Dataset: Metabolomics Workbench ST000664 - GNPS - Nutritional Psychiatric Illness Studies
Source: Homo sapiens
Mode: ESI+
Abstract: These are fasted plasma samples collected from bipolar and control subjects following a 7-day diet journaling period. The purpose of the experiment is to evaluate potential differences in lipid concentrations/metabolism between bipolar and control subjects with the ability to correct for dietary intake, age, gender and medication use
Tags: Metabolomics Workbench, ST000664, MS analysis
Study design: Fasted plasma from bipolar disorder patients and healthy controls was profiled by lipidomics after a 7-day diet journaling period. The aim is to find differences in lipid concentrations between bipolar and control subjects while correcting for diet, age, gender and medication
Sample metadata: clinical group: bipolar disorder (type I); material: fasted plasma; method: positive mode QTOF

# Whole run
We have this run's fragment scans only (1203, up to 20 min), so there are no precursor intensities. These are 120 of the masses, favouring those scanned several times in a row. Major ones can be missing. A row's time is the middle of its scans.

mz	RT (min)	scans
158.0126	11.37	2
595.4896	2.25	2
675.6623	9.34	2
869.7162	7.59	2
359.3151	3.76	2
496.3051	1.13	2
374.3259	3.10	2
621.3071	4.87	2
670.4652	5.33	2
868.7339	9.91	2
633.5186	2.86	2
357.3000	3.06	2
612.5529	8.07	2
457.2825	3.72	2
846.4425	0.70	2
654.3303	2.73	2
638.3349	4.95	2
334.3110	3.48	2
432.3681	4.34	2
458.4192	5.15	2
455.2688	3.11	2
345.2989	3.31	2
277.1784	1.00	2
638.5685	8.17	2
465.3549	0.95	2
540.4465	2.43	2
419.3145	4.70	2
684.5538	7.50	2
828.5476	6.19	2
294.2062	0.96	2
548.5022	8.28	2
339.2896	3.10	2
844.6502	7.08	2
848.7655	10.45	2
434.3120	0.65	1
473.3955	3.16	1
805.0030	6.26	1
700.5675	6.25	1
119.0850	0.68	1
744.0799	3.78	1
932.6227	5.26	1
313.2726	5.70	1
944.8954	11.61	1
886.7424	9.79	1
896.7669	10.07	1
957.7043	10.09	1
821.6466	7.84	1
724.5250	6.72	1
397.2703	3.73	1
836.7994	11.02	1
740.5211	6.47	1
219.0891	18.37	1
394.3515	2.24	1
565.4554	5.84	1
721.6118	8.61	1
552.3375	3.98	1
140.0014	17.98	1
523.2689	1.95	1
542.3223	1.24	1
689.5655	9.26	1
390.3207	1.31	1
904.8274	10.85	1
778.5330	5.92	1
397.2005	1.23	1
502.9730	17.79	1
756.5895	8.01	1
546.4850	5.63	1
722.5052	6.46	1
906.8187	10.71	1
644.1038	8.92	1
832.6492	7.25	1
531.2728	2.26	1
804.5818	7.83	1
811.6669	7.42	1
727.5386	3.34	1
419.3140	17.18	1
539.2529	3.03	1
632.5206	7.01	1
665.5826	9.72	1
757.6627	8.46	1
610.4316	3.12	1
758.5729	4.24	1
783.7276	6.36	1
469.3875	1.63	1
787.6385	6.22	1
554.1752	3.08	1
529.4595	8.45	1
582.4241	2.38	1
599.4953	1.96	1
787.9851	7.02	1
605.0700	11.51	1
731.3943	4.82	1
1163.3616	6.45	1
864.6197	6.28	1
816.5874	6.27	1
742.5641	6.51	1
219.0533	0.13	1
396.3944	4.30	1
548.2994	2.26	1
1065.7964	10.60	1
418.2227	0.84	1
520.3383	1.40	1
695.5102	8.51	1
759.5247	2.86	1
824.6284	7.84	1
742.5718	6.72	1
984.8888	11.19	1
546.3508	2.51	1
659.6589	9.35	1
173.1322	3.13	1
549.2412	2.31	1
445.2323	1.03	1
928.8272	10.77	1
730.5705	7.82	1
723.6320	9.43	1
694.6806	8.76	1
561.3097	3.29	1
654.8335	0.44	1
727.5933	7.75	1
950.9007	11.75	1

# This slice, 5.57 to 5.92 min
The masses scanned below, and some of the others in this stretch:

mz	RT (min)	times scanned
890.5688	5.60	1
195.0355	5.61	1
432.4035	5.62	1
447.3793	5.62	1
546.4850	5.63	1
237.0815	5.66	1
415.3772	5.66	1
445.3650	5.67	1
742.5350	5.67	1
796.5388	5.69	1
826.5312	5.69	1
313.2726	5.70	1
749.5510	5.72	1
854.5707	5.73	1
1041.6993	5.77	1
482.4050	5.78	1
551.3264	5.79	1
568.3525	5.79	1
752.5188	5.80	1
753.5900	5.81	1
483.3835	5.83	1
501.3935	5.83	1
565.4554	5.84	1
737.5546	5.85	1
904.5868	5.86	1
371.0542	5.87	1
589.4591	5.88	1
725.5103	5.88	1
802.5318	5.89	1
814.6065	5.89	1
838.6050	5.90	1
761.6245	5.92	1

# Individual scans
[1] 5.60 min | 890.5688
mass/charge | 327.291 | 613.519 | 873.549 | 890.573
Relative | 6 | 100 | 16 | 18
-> C46H85NO13P+; most likely C46H81O13P as [M+NH4]+. No structure assigned. (p = 0.99).
Assigned peaks: 327.291 = C20H39O3+; 613.519 = C40H69O4+; 873.549 = C46H82O13P+ (loss of NH3); 890.573 = C46H85NO13P+ (precursor)

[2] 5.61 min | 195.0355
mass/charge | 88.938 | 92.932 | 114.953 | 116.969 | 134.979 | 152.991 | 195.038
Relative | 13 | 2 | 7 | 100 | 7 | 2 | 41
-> Reads as inorganic or metal-containing ion. (p = 0.80)

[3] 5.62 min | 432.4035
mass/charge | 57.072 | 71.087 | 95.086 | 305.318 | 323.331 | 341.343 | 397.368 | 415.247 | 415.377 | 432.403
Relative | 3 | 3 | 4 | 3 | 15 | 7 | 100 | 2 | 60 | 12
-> Tentatively the lipid MG 22:0 (C25H50O4, [M+NH4]+). (p = 0.66).
Assigned peaks: 323.331 = C22H43O+; 341.343 = C22H45O2+ (loss of C3H9NO2); 397.368 = C25H49O3+ (loss of H2O + NH3); 415.377 = C25H51O4+ (loss of NH3); 432.403 = C25H54NO4+ (precursor)

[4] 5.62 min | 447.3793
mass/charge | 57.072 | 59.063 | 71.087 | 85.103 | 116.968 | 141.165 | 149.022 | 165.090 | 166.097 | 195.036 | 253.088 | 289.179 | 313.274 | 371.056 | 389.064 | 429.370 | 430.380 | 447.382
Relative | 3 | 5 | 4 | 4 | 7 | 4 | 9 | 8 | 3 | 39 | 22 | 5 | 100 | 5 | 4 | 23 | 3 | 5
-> Best ion formula, uncertain: C29H51O3+. (p = 0.62).
Chance of each structure for C29H50O3 [M+H]+: 48% Tocopherylquinone, CC1=C(C)C(=O)C(CCC(C)(O)CCCC(C)CCCC(C)CCCC(C)C)=C(C)C1=O; 52% none of these
Assigned peaks: 71.087 = C5H11+; 141.165 = C10H21+; 165.090 = C10H13O2+; 313.274 = C19H37O3+ (loss of C10H14); 447.382 = C29H51O3+ (precursor)

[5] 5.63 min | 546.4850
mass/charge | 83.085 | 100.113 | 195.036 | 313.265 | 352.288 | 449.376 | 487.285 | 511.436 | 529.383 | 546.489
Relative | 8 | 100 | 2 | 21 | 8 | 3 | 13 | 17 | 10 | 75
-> By mass alone: 100.113 C6H14N+, 83.085 C6H11+. Formula candidates: C35H64NO3+, score 0.44. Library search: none.

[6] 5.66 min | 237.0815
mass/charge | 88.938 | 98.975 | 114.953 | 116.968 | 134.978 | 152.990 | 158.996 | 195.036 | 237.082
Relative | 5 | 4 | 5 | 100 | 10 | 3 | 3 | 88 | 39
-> Reads as inorganic or metal-containing ion. (p = 0.93)

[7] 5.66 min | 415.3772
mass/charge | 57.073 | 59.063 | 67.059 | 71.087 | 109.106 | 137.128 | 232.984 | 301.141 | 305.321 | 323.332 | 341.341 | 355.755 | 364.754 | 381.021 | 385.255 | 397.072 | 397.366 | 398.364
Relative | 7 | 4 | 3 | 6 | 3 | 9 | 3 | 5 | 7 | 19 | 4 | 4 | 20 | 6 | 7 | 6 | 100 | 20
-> Appears at about the same time as scan 3, and together they fit one molecule, C25H50O4, as [M+NH4]+ there and [M+H]+ here. Tentatively the lipid MG 22:0 (C25H50O4, [M+H]+). This scan alone may not settle the call. (p = 0.54).
Assigned peaks: 71.087 = C5H11+; 305.321 = C22H41+; 323.332 = C22H43O+ (loss of C3H8O3); 397.366 = C25H49O3+ (loss of H2O)

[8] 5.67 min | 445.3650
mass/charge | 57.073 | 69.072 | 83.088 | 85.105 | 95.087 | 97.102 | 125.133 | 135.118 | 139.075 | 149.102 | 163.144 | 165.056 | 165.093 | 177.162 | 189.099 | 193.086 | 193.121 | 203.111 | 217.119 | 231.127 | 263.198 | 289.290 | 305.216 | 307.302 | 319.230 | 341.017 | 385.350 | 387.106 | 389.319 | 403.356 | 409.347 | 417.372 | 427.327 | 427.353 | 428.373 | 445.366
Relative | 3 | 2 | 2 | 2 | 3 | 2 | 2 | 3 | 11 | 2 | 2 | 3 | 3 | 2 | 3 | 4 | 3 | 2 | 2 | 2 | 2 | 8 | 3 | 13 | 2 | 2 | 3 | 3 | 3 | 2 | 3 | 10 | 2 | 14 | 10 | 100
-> Best ion formula, uncertain: C29H49O3+.

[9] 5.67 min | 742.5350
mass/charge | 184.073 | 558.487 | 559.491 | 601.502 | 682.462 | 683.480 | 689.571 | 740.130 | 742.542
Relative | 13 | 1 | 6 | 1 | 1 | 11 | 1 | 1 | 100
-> Best ion formula, uncertain: C41H77NO8P+. (p = 0.80). Likely class: Glycerophospholipids.
Assigned peaks: 184.073 = C5H15NO4P+; 742.542 = C41H77NO8P+ (precursor)

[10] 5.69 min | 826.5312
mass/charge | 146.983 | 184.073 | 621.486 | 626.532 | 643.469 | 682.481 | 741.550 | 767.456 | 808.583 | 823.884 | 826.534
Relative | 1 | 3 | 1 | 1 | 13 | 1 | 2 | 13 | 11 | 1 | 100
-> C46H78NNaO8P+; most likely C46H78NO8P as [M+Na]+. No structure assigned.

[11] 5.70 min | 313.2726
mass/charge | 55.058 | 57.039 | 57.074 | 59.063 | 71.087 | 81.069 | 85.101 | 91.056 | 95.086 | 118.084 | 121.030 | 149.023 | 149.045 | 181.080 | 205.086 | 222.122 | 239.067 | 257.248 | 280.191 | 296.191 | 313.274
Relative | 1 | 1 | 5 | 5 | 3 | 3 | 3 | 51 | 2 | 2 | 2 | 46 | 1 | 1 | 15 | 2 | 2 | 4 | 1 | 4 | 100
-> The ion is C19H37O3+. This scan alone may not settle the call.

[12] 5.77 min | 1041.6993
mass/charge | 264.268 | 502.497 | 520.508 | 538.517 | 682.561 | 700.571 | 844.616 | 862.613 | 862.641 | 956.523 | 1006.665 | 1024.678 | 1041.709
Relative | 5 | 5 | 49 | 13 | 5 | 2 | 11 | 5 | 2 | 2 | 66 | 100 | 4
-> C52H101N2O18+; most likely C52H97NO18 as [M+NH4]+. No structure assigned. (p = 0.98).
Assigned peaks: 264.268 = C18H34N+; 502.497 = C34H64NO+; 682.561 = C40H76NO7+; 844.616 = C46H86NO12+ (loss of C6H15NO6); 1006.665 = C52H96NO17+ (loss of H2O + NH3); 1024.678 = C52H98NO18+ (loss of NH3); 1041.709 = C52H101N2O18+ (precursor)

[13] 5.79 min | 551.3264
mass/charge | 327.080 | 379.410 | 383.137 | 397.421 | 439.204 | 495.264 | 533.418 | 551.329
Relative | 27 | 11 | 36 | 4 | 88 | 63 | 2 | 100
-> [M+H]+ of C34H47O4P; best candidate, uncertain: bis(2,4-ditert-butylphenyl) phenyl phosphate, CC(C)(C)c1ccc(OP(=O)(Oc2ccccc2)Oc2ccc(C(C)(C)C)cc2C(C)(C)C)c(C(C)(C)C)c1. (p = 0.55).
Chance of each structure for C34H47O4P [M+H]+: 55% bis(2,4-ditert-butylphenyl) phenyl phosphate, CC(C)(C)c1ccc(OP(=O)(Oc2ccccc2)Oc2ccc(C(C)(C)C)cc2C(C)(C)C)c(C(C)(C)C)c1; 45% none of these
Assigned peaks: 327.080 = C18H16O4P+; 439.204 = C26H32O4P+ (loss of C8H16); 495.264 = C30H40O4P+ (loss of C4H8); 551.329 = C34H48O4P+ (precursor)

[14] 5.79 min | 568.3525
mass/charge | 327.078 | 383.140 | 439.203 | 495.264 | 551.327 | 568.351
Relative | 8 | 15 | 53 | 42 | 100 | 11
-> Appears at about the same time as scan 13, and together they fit one molecule, C34H47O4P, as [M+H]+ there and [M+NH4]+ here. The ion is then C34H51NO4P+.
Chance of each structure for C34H47O4P [M+NH4]+: 22% bis(2,4-ditert-butylphenyl) phenyl phosphate, CC(C)(C)c1ccc(OP(=O)(Oc2ccccc2)Oc2ccc(C(C)(C)C)cc2C(C)(C)C)c(C(C)(C)C)c1; 12% CC(C)(C)c1ccc(OP(=O)(Oc2ccc(C(C)(C)C)cc2)Oc2ccc(C(C)(C)C)cc2C(C)(C)C)cc1 (in silico); 66% none of these
Assigned peaks: 327.078 = C18H16O4P+; 383.140 = C22H24O4P+ (loss of C12H27N); 439.203 = C26H32O4P+ (loss of C8H19N); 495.264 = C30H40O4P+ (loss of C4H11N); 551.327 = C34H48O4P+ (loss of NH3); 568.351 = C34H51NO4P+ (precursor)

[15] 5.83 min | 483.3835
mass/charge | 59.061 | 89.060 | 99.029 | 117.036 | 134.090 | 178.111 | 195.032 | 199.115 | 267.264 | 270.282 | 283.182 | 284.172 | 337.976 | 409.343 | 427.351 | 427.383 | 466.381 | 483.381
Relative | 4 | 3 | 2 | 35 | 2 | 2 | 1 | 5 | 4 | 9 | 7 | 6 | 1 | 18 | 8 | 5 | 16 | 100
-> By mass alone: 89.060 C4H9O2+, 59.061 C2H7N2+. No formula scored well. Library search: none.

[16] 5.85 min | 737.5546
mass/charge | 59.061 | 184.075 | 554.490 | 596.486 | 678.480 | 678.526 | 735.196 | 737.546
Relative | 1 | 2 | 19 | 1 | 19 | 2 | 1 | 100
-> Formula candidates: C42H78N2O6P+, score 0.09. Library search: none.

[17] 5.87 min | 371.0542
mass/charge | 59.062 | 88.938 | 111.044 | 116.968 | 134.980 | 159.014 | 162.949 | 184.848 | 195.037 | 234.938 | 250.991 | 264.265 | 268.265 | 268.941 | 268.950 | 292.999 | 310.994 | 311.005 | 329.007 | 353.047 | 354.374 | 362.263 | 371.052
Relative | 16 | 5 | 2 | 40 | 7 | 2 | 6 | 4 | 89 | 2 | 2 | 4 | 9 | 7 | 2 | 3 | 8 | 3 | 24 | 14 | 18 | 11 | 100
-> Reads as metal adduct ion. This scan alone may not settle the call. (p = 0.76)

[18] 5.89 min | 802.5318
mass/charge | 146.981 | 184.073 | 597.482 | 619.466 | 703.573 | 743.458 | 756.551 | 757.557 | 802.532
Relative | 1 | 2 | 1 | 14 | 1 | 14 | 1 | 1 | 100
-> Best ion formula, uncertain: C44H78NNaO8P+. (p = 0.87).
Assigned peaks: 146.981 = C2H5NaO4P+; 802.532 = C44H78NNaO8P+ (precursor)

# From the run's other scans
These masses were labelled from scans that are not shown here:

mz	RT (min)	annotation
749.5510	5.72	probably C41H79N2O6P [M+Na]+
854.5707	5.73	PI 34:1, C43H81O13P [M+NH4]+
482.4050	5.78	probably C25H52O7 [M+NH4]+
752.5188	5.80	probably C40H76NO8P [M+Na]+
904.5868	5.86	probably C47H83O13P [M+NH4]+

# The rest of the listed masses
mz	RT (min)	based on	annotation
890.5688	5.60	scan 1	probably C46H81O13P [M+NH4]+
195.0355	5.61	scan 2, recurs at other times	probably an inorganic or metal-containing ion (perhaps background, or a peak's tail)
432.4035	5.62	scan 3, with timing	probably [M+NH4]+ of the molecule that gives 415.3772 (tentatively MG 22:0)
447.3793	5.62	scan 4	tentatively C29H51O3+
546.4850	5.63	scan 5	unknown
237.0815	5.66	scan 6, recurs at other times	probably an inorganic or metal-containing ion (perhaps background, or a peak's tail)
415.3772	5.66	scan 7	tentatively MG 22:0, C25H50O4 [M+H]+
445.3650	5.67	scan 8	tentatively C29H49O3+
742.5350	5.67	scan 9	tentatively C41H77NO8P+
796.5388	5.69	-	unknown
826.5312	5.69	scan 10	probably C46H78NO8P [M+Na]+
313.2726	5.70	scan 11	probably C19H37O3+
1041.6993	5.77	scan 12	probably C52H97NO18 [M+NH4]+
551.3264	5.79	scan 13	tentatively bis(2,4-ditert-butylphenyl) phenyl phosphate, C34H47O4P [M+H]+, usually a lab contaminant
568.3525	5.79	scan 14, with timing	probably [M+NH4]+ of the molecule that gives 551.3264 (tentatively bis(2,4-ditert-butylphenyl) phenyl phosphate), usually a lab contaminant
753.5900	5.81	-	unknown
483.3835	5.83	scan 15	unknown
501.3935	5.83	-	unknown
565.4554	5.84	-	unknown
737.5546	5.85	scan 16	unknown
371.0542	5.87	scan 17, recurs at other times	probably a metal adduct ion (perhaps background, or a peak's tail)
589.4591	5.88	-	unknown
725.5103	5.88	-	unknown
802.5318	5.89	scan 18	tentatively C44H78NNaO8P+
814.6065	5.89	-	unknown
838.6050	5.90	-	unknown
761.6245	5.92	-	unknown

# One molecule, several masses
- At 5.66 min, 2 masses probably come from one molecule, tentatively MG 22:0 (C25H50O4): 415.3772 [M+H]+ and 432.4035 [M+NH4]+.
- At 5.79 min, 2 masses probably come from one molecule, tentatively bis(2,4-ditert-butylphenyl) phenyl phosphate (C34H47O4P), usually a lab contaminant: 551.3264 [M+H]+ and 568.3525 [M+NH4]+.